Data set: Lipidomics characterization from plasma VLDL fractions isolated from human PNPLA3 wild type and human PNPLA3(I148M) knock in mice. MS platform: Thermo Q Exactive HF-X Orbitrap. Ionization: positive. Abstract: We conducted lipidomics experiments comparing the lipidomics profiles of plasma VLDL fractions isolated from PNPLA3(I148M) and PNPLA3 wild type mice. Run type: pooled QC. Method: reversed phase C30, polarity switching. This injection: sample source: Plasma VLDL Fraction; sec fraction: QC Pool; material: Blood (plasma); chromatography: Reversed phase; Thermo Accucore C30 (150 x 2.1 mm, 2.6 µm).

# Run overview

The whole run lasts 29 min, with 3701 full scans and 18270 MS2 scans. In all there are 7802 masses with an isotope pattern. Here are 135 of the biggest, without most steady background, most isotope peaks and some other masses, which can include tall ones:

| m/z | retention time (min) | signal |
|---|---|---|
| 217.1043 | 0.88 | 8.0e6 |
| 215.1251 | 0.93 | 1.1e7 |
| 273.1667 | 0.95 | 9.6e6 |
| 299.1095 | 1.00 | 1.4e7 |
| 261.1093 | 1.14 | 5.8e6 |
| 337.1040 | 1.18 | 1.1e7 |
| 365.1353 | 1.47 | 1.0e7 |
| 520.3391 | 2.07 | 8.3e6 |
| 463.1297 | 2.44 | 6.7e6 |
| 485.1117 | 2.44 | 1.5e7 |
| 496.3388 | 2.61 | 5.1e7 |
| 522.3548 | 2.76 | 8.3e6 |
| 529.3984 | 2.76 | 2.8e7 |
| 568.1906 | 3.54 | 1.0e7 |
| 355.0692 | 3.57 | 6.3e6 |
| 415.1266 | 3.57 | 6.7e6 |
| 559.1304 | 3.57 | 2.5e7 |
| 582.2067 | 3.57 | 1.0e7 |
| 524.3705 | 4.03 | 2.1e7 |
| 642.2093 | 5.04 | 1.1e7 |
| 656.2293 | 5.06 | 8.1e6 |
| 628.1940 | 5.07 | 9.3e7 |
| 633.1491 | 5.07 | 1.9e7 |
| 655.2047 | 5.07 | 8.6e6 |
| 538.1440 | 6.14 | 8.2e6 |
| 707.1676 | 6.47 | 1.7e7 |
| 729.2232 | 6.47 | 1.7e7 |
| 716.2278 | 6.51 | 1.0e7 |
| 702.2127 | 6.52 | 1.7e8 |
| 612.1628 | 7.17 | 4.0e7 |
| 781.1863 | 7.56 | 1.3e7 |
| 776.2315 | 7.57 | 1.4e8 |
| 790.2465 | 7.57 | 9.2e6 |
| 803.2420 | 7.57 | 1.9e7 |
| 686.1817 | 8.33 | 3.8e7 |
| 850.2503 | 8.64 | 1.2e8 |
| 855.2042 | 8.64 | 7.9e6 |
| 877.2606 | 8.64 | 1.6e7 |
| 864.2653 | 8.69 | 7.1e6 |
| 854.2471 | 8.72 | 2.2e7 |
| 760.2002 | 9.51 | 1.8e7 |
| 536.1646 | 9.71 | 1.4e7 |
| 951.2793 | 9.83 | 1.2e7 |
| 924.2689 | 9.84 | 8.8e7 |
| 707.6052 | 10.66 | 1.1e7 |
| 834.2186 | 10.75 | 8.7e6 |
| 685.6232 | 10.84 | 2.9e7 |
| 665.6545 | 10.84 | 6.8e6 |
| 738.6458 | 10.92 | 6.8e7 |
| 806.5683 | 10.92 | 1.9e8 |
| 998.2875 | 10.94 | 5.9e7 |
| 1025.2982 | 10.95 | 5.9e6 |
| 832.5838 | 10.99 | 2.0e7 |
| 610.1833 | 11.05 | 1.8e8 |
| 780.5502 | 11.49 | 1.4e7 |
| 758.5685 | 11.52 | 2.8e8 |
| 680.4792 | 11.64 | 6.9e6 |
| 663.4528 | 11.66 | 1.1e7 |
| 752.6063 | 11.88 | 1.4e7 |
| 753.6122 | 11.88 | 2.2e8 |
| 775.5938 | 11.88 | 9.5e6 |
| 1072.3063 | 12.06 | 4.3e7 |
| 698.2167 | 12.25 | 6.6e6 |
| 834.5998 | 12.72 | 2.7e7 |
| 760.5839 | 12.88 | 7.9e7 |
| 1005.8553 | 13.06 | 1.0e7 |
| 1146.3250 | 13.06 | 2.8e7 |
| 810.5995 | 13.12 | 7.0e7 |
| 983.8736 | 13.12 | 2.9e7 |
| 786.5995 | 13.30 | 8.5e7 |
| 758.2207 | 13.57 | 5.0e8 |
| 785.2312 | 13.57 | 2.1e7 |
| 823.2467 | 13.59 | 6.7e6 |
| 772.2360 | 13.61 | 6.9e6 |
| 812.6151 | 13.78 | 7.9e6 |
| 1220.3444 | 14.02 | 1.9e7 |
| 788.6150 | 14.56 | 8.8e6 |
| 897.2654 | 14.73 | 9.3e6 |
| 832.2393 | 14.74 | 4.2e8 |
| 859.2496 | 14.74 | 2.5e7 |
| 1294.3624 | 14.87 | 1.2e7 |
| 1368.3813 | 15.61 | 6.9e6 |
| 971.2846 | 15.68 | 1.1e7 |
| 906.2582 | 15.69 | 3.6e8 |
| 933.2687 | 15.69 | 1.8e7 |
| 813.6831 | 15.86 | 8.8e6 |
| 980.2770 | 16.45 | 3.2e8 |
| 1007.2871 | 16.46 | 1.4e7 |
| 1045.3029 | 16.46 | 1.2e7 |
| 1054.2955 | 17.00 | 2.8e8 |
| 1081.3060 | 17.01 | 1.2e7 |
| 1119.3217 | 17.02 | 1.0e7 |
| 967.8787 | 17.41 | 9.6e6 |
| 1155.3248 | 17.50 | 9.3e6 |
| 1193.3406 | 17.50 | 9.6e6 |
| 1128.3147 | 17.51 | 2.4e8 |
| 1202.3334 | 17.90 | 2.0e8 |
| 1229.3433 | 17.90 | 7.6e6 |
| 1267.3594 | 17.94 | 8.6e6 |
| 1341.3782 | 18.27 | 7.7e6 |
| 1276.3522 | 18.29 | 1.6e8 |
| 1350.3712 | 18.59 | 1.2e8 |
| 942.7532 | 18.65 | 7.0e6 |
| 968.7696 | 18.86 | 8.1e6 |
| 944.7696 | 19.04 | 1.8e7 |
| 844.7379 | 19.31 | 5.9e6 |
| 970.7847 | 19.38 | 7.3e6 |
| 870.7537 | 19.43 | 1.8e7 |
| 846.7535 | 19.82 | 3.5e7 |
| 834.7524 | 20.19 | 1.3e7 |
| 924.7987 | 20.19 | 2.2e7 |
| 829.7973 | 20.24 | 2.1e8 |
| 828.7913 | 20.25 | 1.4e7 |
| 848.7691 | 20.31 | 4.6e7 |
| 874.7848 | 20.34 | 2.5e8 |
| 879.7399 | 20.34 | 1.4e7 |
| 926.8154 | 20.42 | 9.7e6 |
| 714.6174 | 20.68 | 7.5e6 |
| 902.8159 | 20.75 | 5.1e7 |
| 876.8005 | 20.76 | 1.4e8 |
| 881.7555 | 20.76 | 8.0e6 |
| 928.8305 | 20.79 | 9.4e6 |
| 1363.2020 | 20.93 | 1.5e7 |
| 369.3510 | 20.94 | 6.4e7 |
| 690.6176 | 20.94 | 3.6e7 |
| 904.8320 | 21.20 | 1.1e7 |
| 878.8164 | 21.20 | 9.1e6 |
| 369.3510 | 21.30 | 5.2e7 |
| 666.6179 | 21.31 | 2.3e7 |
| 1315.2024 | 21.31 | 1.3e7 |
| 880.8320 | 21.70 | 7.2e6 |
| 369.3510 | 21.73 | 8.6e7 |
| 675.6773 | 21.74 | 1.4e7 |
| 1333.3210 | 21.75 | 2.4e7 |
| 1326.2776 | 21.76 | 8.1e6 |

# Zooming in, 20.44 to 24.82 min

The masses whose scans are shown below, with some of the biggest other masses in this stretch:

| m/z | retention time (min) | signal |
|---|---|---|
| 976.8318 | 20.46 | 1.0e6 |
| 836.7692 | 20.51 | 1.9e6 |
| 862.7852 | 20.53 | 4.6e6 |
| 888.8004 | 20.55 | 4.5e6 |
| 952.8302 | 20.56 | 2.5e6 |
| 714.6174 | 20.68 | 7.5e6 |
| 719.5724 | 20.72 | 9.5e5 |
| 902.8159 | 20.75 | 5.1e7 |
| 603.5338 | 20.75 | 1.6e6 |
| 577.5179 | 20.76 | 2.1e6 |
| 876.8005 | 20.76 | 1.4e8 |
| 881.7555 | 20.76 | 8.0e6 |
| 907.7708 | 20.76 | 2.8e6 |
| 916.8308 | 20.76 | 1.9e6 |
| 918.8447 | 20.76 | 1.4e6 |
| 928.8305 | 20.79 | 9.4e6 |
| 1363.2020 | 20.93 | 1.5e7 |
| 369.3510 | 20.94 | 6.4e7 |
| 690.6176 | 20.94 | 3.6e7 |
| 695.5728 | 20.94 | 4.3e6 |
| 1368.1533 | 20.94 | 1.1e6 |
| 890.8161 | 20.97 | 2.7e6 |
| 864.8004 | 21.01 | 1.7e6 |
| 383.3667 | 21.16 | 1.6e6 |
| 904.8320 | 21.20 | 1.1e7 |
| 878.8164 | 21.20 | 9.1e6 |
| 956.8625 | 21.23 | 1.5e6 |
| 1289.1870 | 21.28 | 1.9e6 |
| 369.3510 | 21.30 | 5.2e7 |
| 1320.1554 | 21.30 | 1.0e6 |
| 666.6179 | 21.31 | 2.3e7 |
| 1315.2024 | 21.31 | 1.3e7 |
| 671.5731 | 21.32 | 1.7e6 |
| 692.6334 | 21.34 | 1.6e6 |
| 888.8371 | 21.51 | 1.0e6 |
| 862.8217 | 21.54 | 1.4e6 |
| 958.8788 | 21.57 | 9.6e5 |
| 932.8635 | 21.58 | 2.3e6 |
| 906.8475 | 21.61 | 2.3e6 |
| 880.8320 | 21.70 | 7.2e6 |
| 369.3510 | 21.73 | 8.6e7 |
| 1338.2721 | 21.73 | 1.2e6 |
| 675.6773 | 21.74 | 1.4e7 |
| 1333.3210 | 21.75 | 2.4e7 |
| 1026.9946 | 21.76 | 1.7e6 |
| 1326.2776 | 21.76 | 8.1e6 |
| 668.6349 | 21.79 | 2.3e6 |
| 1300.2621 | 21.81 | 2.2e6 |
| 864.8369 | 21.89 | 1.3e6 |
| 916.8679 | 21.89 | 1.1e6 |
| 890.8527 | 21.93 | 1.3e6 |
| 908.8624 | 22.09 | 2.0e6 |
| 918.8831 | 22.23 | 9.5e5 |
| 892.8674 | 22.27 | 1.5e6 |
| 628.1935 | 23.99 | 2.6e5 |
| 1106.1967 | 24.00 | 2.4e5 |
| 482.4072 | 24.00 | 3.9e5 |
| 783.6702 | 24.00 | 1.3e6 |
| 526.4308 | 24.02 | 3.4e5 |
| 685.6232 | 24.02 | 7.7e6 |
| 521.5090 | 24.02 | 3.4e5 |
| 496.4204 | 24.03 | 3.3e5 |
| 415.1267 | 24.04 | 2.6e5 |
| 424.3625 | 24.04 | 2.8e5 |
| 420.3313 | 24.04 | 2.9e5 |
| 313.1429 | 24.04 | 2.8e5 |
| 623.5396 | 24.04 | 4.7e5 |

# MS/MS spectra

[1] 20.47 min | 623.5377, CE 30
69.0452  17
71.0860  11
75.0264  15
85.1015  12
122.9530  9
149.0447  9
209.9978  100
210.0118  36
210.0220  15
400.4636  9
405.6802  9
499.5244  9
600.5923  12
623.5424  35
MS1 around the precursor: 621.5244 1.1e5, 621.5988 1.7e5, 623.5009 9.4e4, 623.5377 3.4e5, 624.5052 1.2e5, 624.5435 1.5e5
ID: Small ions: 149.0447 C5H9O5+, 85.1015 C6H13+, 71.0860 C5H11+, 69.0452 C3H5N2+.

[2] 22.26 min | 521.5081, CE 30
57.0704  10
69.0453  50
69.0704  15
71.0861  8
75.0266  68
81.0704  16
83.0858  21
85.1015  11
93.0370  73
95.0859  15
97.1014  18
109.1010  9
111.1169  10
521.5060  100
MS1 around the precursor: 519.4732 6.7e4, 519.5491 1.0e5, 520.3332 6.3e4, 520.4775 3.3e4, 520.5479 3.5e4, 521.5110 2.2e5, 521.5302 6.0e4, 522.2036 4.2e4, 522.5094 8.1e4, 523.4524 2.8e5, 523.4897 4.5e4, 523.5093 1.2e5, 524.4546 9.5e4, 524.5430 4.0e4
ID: Small ions: 111.1169 C8H15+, 109.1010 C8H13+, 97.1014 C7H13+, 95.0859 C7H11+, 85.1015 C6H13+, 83.0858 C6H11+, 81.0704 C6H9+, 69.0704 C5H9+, 69.0453 C3H5N2+, 57.0704 C4H9+.

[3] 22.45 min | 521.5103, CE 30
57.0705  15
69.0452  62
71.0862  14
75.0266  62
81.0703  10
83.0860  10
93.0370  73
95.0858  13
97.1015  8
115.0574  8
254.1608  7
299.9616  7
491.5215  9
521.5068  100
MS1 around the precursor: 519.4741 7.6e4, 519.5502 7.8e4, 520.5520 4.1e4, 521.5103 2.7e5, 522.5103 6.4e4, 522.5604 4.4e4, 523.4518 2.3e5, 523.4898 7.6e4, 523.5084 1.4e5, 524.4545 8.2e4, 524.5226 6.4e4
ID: Small ions: 97.1015 C7H13+, 95.0858 C7H11+, 83.0860 C6H11+, 81.0703 C6H9+, 69.0452 C3H5N2+.

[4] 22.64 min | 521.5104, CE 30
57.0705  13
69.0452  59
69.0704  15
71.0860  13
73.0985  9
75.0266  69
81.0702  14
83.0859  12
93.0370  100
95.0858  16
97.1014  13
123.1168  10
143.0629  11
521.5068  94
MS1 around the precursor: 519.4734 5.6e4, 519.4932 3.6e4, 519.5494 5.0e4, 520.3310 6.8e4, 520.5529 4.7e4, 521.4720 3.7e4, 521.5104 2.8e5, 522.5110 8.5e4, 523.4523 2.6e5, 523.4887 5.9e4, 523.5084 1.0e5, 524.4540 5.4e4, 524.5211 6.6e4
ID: Small ions: 123.1168 C9H15+, 97.1014 C7H13+, 95.0858 C7H11+, 83.0859 C6H11+, 81.0702 C6H9+, 71.0860 C5H11+, 69.0704 C5H9+, 69.0452 C3H5N2+.

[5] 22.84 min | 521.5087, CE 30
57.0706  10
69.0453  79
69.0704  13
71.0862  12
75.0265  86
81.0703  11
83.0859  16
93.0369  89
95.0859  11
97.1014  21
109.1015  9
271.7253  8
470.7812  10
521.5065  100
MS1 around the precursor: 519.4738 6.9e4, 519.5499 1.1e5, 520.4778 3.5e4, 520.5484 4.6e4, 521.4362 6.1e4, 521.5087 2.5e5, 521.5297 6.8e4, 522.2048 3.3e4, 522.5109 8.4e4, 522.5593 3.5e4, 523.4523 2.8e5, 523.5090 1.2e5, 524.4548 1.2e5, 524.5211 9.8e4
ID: Small ions: 109.1015 C8H13+, 97.1014 C7H13+, 95.0859 C7H11+, 83.0859 C6H11+, 81.0703 C6H9+, 69.0704 C5H9+, 69.0453 C3H5N2+.

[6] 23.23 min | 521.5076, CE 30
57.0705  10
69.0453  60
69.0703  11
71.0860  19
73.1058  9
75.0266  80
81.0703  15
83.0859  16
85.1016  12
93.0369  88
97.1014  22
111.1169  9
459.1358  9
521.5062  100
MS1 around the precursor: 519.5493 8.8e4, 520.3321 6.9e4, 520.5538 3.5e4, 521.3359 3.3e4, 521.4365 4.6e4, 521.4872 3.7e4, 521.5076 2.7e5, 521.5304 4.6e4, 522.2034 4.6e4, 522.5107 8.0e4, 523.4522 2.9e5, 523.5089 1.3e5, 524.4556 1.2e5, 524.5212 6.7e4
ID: Small ions: 111.1169 C8H15+, 97.1014 C7H13+, 85.1016 C6H13+, 83.0859 C6H11+, 81.0703 C6H9+, 71.0860 C5H11+, 69.0703 C5H9+, 69.0453 C3H5N2+.

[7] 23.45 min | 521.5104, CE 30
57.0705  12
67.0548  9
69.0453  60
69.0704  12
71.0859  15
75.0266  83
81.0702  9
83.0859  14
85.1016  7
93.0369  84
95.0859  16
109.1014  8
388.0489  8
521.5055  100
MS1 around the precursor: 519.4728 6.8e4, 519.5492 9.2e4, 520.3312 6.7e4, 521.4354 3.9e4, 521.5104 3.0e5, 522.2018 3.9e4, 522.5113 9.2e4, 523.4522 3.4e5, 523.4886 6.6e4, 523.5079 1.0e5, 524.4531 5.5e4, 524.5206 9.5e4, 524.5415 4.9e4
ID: Small ions: 109.1014 C8H13+, 95.0859 C7H11+, 85.1016 C6H13+, 83.0859 C6H11+, 81.0702 C6H9+, 71.0859 C5H11+, 69.0704 C5H9+, 69.0453 C3H5N2+, 67.0548 C5H7+.

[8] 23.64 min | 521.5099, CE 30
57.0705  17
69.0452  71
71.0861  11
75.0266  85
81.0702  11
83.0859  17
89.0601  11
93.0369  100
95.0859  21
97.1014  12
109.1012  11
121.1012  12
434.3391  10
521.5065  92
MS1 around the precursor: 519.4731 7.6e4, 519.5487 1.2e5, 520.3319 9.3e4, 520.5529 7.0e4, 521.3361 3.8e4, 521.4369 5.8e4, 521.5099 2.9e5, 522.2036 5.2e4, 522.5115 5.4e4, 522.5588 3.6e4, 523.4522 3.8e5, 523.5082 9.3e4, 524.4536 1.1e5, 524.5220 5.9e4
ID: Small ions: 121.1012 C9H13+, 109.1012 C8H13+, 97.1014 C7H13+, 95.0859 C7H11+, 89.0601 C4H9O2+, 83.0859 C6H11+, 81.0702 C6H9+, 71.0861 C5H11+, 69.0452 C3H5N2+.

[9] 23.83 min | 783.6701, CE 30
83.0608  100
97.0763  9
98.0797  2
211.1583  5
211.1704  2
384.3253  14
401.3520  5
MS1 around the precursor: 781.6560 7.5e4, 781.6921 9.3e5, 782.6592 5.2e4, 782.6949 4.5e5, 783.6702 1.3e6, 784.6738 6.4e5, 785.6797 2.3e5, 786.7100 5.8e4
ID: Small ions: 97.0763 C5H9N2+, 83.0608 C4H7N2+.

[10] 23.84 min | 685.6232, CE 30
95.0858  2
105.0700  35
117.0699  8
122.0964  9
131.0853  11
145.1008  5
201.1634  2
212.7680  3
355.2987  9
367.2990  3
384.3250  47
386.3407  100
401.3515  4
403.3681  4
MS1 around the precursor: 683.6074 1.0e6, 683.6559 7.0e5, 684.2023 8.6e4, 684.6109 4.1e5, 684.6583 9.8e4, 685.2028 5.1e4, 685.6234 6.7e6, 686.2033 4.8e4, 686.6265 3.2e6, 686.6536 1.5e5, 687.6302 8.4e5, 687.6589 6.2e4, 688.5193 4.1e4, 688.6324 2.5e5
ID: Ion formula probably C44H81N2O3+.

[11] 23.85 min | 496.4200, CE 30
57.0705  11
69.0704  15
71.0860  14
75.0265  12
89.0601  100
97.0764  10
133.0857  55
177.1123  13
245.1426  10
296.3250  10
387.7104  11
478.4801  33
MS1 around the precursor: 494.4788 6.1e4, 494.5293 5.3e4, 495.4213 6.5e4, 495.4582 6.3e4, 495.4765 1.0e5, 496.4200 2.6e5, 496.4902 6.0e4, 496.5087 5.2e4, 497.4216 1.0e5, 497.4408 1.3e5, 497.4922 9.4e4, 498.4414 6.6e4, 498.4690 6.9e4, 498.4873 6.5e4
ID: Tentatively 3,6,9,12,15,18-Hexaoxadotriacontan-1-ol, CCCCCCCCCCCCCCOCCOCCOCCOCCOCCOCCO or a related isomer (C26H54O7, [M+NH4]+). Class: Organooxygen compounds.
Peaks:
  m/z 71.0860 C5H11+
  m/z 69.0704 C5H9+
  m/z 57.0705 C4H9+
Ranked candidates for C26H54O7 [M+NH4]+:
  3,6,9,12,15,18-Hexaoxadotriacontan-1-ol, CCCCCCCCCCCCCCOCCOCCOCCOCCOCCOCCO: 27%
  not listed: 73%

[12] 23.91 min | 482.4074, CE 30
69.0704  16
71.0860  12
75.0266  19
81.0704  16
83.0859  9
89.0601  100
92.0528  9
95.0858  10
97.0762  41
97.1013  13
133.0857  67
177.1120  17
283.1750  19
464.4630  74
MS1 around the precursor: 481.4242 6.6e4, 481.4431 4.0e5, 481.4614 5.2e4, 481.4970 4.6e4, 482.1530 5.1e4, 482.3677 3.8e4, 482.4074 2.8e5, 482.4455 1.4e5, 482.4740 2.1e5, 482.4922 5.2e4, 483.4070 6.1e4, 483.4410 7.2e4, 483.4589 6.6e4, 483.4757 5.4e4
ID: Small ions: 133.0857 C6H13O3+, 97.1013 C7H13+, 97.0762 C5H9N2+, 95.0858 C7H11+, 89.0601 C4H9O2+, 83.0859 C6H11+, 81.0704 C6H9+, 71.0860 C5H11+, 69.0704 C5H9+. Possible markers: 133.0857 (polyethylene glycol unit), 89.0601 (polyethylene glycol unit). The spectrum may be mixed.

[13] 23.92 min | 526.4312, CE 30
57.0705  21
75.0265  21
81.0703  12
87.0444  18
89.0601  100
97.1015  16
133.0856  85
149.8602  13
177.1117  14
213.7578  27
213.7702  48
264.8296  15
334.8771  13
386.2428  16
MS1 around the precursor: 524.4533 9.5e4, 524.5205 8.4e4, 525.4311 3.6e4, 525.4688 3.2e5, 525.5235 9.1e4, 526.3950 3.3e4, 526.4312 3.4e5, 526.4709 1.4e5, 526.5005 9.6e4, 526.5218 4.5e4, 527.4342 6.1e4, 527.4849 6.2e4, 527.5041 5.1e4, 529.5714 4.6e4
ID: Ion formula probably C27H60NO8+. The call may need more than this one scan.
Peaks:
  m/z 97.1015 C7H13+
  m/z 87.0444 C4H7O2+
  m/z 81.0703 C6H9+
  m/z 57.0705 C4H9+
Ranked candidates for C27H56O8 [M+NH4]+:
  CCCCCCCCCCCCCOCCOCCOCCOCCOCCOCCOCCO: 13%
  CC(C)CCCCCCCCCCOCCOCCOCCOCCOCCOCCOCCO: 10%
  not listed: 77%

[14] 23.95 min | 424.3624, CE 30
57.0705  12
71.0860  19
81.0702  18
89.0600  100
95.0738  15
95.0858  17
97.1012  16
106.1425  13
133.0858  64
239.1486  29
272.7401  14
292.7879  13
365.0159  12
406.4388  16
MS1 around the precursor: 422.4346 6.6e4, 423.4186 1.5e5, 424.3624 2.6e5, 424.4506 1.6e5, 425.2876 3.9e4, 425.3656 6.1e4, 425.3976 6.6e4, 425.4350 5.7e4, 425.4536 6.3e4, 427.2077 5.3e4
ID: Likely Laureth-5, CCCCCCCCCCCCOCCOCCOCCOCCOCCO or a close isomer (C22H46O6, [M+NH4]+). Class: Organooxygen compounds.
Peaks:
  m/z 239.1486 C10H23O6+
  m/z 97.1012 C7H13+
  m/z 95.0858 C7H11+
  m/z 81.0702 C6H9+
  m/z 71.0860 C5H11+
  m/z 57.0705 C4H9+
Ranked candidates for C22H46O6 [M+NH4]+:
  Laureth-5, CCCCCCCCCCCCOCCOCCOCCOCCOCCO: 17%
  CCCCCCCCCCC(C)OCCOCCOCCOCCOCCO: 17%
  not listed: 66%

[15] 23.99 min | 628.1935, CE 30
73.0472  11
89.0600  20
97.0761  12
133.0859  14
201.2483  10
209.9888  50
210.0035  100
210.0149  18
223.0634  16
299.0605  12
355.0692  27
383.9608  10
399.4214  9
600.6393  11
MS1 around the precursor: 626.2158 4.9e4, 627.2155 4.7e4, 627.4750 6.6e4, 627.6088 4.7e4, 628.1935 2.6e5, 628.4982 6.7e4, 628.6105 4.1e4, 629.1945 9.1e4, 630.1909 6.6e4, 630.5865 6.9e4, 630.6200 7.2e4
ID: Small ions: 133.0859 C6H13O3+, 97.0761 C5H9N2+, 89.0600 C4H9O2+. Possible markers: 89.0600 (polyethylene glycol unit).

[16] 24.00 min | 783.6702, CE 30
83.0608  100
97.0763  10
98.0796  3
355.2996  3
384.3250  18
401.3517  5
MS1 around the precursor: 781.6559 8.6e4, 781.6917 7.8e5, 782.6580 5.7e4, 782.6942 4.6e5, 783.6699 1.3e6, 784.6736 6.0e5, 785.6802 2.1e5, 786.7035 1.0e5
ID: Small ions: 97.0763 C5H9N2+, 83.0608 C4H7N2+.

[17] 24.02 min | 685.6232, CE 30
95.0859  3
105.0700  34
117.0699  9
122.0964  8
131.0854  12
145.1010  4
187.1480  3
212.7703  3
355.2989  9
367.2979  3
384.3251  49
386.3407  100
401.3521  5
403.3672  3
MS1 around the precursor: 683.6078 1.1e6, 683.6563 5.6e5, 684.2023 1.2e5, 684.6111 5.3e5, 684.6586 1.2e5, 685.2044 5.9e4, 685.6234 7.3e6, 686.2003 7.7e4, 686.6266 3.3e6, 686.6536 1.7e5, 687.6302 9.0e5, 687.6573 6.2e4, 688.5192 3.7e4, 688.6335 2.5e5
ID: Ion formula probably C44H81N2O3+.

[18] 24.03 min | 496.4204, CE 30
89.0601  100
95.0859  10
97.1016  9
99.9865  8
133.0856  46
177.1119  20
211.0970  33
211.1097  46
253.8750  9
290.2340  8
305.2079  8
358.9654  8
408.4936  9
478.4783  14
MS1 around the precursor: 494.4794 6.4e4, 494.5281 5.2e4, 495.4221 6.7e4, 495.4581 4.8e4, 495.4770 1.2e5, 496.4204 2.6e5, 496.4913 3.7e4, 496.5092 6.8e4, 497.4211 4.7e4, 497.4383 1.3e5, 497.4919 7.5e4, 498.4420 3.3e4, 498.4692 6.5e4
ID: Likely formula C26H54O7 ([M+NH4]+, ion C26H58NO7+). Class: Organooxygen compounds. This scan alone may not settle the call.
Peaks:
  m/z 97.1016 C7H13+
  m/z 95.0859 C7H11+
Ranked candidates for C26H54O7 [M+NH4]+:
  3,6,9,12,15,18-Hexaoxadotriacontan-1-ol, CCCCCCCCCCCCCCOCCOCCOCCOCCOCCOCCO: 42%
  not listed: 58%

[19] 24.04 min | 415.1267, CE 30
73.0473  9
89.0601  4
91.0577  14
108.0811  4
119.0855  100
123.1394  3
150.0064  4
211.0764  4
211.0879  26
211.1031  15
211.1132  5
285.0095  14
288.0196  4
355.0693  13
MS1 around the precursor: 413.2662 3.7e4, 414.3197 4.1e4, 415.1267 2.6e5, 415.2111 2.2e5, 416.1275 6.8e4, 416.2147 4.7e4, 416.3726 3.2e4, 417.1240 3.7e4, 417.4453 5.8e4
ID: Likely siloxane background ion.

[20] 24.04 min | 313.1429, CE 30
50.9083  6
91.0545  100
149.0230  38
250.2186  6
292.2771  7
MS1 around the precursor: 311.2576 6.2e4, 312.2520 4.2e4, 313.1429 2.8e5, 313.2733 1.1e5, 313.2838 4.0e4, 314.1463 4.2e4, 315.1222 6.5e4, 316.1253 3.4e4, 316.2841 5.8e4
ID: Tentatively Benzyl butyl phthalate, CCCCOC(=O)c1ccccc1C(=O)OCc1ccccc1 or a related isomer (C19H20O4, [M+H]+). Class: Benzene and substituted derivatives.
Peaks:
  m/z 149.0230 C8H5O3+
  m/z 91.0545 C7H7+

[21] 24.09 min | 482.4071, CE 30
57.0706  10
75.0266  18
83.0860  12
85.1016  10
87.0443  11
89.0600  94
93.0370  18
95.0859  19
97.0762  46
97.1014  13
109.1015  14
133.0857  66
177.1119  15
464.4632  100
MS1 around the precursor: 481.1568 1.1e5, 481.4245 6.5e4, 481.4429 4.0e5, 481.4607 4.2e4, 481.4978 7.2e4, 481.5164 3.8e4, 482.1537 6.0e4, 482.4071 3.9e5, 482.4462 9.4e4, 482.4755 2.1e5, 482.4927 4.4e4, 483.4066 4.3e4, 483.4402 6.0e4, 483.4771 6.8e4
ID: Small ions: 133.0857 C6H13O3+, 109.1015 C8H13+, 97.1014 C7H13+, 97.0762 C5H9N2+, 95.0859 C7H11+, 89.0600 C4H9O2+, 87.0443 C4H7O2+, 85.1016 C6H13+, 83.0860 C6H11+. Possible markers: 133.0857 (polyethylene glycol unit), 89.0600 (polyethylene glycol unit). The spectrum may be mixed.

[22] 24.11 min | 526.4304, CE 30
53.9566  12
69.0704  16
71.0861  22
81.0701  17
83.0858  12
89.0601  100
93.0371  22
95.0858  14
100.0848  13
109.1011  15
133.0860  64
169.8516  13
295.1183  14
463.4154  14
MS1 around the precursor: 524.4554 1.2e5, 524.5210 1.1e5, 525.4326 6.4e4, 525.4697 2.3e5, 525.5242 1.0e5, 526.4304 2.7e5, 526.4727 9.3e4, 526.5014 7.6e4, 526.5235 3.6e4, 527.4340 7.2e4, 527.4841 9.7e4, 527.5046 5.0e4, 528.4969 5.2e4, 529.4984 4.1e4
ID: Ion formula probably C27H60NO8+.
Peaks:
  m/z 109.1011 C8H13+
  m/z 95.0858 C7H11+
  m/z 83.0858 C6H11+
  m/z 81.0701 C6H9+
  m/z 71.0861 C5H11+
  m/z 69.0704 C5H9+
Ranked candidates for C27H56O8 [M+NH4]+:
  CCCCCCCCCCCCCOCCOCCOCCOCCOCCOCCOCCO: 18%
  CCCCCCCCOCCOCCOCCOCCOCCOCCOCCOCCCCC: 7%
  not listed: 75%

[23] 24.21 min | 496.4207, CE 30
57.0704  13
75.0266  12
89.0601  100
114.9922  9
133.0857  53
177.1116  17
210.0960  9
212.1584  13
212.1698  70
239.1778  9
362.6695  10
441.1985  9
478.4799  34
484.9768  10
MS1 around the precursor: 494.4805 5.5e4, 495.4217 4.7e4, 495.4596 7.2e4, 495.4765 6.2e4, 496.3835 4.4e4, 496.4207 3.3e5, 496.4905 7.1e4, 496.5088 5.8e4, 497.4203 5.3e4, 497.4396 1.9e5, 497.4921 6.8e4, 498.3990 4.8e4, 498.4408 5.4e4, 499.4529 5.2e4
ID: Ion formula probably C26H58NO7+. The call may need more than this one scan.
Peaks:
  m/z 57.0704 C4H9+
Ranked candidates for C26H54O7 [M+NH4]+:
  3,6,9,12,15,18-Hexaoxadotriacontan-1-ol, CCCCCCCCCCCCCCOCCOCCOCCOCCOCCOCCO: 20%
  CCCCCCCCCCCCC(C)OCCOCCOCCOCCOCCOCCO (in silico): 3%
  not listed: 77%

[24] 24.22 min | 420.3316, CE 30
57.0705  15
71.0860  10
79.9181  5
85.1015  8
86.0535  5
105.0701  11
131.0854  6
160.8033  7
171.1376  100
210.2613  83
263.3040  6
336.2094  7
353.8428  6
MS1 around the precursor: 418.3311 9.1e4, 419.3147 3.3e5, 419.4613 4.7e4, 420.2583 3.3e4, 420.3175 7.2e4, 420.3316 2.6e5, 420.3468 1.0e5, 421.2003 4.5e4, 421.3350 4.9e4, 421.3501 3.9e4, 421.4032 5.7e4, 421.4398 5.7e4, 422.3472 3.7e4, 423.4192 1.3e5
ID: Ion formula probably C22H46NO6+.
Peaks:
  m/z 171.1376 C10H19O2+
  m/z 131.0854 C10H11+
  m/z 105.0701 C8H9+
  m/z 85.1015 C6H13+
  m/z 71.0860 C5H11+
  m/z 57.0705 C4H9+
Ranked candidates for C22H42O6 [M+NH4]+:
  Triethylene glycol bis(2-ethylhexanoate), CCCCC(CC)C(=O)OCCOCCOCCOC(=O)C(CC)CCCC: 17%
  Span 40, CCCCCCCCCCCCCCCC(=O)OCC(O)C1OCC(O)C1O: 4%
  not listed: 79%

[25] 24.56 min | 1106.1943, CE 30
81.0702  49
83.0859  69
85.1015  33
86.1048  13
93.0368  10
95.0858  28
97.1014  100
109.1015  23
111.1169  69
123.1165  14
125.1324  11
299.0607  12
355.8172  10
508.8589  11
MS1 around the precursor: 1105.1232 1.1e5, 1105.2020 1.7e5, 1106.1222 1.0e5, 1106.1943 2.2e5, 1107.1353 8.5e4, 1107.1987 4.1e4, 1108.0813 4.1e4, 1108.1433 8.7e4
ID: Small ions: 125.1324 C9H17+, 123.1165 C9H15+, 111.1169 C8H15+, 109.1015 C8H13+, 97.1014 C7H13+, 95.0858 C7H11+, 85.1015 C6H13+, 83.0859 C6H11+, 81.0702 C6H9+.

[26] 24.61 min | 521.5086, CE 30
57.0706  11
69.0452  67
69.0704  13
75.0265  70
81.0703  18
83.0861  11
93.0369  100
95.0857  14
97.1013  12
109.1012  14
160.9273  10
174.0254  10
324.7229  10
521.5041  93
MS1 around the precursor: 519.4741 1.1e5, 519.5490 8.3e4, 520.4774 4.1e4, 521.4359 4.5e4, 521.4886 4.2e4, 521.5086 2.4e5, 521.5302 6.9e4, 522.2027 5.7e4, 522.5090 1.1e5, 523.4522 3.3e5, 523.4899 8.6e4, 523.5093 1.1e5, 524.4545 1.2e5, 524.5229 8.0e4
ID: Small ions: 109.1012 C8H13+, 97.1013 C7H13+, 95.0857 C7H11+, 83.0861 C6H11+, 81.0703 C6H9+, 69.0704 C5H9+, 69.0452 C3H5N2+.

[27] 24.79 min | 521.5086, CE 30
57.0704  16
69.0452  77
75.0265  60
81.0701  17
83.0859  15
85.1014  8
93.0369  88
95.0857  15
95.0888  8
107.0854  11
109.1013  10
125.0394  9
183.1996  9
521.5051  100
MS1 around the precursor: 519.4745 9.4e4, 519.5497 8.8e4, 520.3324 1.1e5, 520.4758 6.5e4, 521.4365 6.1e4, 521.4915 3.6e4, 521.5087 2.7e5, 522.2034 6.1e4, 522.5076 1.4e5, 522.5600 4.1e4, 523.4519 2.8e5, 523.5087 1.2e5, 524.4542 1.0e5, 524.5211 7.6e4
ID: Small ions: 109.1013 C8H13+, 107.0854 C8H11+, 95.0857 C7H11+, 85.1014 C6H13+, 83.0859 C6H11+, 81.0701 C6H9+, 69.0452 C3H5N2+, 57.0704 C4H9+.

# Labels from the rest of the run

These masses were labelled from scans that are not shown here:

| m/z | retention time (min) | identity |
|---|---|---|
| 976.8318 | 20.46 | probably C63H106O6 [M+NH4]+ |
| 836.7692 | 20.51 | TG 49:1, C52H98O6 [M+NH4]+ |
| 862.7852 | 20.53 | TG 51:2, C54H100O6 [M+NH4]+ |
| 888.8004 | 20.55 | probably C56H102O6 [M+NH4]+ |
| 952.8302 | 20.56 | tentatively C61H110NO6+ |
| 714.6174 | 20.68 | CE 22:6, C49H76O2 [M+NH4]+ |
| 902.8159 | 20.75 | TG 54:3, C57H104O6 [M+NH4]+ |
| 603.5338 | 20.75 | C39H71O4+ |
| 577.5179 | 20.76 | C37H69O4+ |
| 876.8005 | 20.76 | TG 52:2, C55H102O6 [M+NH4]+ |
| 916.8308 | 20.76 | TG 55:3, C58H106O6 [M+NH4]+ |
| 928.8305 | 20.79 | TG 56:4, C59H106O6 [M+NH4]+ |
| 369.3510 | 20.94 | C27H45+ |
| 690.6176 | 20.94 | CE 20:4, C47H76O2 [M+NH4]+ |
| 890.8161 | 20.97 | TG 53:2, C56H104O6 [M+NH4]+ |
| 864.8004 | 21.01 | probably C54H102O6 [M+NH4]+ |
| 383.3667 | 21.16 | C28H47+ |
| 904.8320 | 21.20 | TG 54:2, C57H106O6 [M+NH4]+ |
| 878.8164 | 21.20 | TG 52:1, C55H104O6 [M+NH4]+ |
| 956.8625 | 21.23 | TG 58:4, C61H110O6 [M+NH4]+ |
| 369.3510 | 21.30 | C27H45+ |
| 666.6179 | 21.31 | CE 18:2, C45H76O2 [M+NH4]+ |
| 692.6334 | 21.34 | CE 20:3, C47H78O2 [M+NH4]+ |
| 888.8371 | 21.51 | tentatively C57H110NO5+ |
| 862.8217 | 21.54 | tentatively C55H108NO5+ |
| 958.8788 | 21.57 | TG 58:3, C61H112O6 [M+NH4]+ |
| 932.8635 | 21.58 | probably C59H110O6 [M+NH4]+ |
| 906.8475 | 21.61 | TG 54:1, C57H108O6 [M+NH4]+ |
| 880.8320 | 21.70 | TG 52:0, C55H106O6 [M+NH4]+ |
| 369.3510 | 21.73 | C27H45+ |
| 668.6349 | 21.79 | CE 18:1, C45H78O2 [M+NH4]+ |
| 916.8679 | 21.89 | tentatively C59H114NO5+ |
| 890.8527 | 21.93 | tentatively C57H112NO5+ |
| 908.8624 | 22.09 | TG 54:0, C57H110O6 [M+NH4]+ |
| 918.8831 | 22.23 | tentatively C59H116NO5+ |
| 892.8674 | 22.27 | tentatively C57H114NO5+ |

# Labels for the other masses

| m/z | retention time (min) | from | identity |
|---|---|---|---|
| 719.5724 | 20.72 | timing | probably [M+Na]+ of the molecule that gives 714.6174 (CE 22:6) |
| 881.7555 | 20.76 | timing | probably [M+Na]+ of the molecule that gives 876.8005 (TG 52:2) |
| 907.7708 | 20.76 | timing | probably [M+Na]+ of the molecule that gives 902.8159 (TG 54:3) |
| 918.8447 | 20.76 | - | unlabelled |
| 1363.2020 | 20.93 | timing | probably [2M+NH4]+ of the molecule that gives 690.6176 (CE 20:4) |
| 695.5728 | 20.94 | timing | probably [M+Na]+ of the molecule that gives 690.6176 (CE 20:4) |
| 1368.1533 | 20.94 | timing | probably [2M+Na]+ of the molecule that gives 690.6176 (CE 20:4) |
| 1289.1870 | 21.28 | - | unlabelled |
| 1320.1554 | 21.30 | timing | probably [2M+Na]+ of the molecule that gives 666.6179 (CE 18:2) |
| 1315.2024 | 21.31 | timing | probably [2M+NH4]+ of the molecule that gives 666.6179 (CE 18:2) |
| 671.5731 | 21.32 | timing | probably [M+Na]+ of the molecule that gives 666.6179 (CE 18:2) |
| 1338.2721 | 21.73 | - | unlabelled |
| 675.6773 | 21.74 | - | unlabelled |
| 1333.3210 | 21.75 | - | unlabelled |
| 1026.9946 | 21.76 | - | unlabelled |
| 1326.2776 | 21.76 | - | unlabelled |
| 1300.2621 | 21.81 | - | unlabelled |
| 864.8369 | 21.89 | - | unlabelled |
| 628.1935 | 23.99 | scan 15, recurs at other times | unlabelled (perhaps background, or a peak's tail) |
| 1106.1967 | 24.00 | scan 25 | unlabelled |
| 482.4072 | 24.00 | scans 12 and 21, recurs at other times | unlabelled (perhaps background, or a peak's tail) |
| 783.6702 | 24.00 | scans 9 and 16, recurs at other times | unlabelled (perhaps background, or a peak's tail) |
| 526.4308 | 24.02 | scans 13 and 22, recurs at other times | tentatively C27H60NO8+ (perhaps background, or a peak's tail) |
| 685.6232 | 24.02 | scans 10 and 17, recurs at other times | tentatively C44H81N2O3+ (perhaps background, or a peak's tail) |
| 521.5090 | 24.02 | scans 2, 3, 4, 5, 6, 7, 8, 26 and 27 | unlabelled |
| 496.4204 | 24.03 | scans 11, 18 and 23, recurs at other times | tentatively 3,6,9,12,15,18-Hexaoxadotriacontan-1-ol or an isomer, C26H54O7 [M+NH4]+, usually a lab contaminant (perhaps background, or a peak's tail) |
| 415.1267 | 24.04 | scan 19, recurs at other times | probably a siloxane background ion (perhaps background, or a peak's tail) |
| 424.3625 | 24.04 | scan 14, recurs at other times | likely Laureth-5 or an isomer, C22H46O6 [M+NH4]+, usually a lab contaminant (perhaps background, or a peak's tail) |
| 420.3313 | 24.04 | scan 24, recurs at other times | tentatively C22H46NO6+ (perhaps background, or a peak's tail) |
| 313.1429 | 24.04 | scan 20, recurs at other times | tentatively Benzyl butyl phthalate or an isomer, C19H20O4 [M+H]+, usually a lab contaminant (perhaps background, or a peak's tail) |
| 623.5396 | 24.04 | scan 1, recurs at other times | unlabelled (perhaps background, or a peak's tail) |

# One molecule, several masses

- At 20.68 min, 2 masses probably come from one molecule, CE 22:6 (C49H76O2): 714.6174 [M+NH4]+ and 719.5724 [M+Na]+.
- At 20.75 min, 2 masses probably come from one molecule, TG 54:3 (C57H104O6): 902.8159 [M+NH4]+ and 907.7708 [M+Na]+.
- At 20.76 min, 2 masses probably come from one molecule, TG 52:2 (C55H102O6): 876.8005 [M+NH4]+ and 881.7555 [M+Na]+.
- At 20.94 min, 4 masses probably come from one molecule, CE 20:4 (C47H76O2): 690.6176 [M+NH4]+, 695.5728 [M+Na]+, 1368.1533 [2M+Na]+ and 1363.2020 [2M+NH4]+.
- At 21.31 min, 4 masses probably come from one molecule, CE 18:2 (C45H76O2): 666.6179 [M+NH4]+, 671.5731 [M+Na]+, 1320.1554 [2M+Na]+ and 1315.2024 [2M+NH4]+.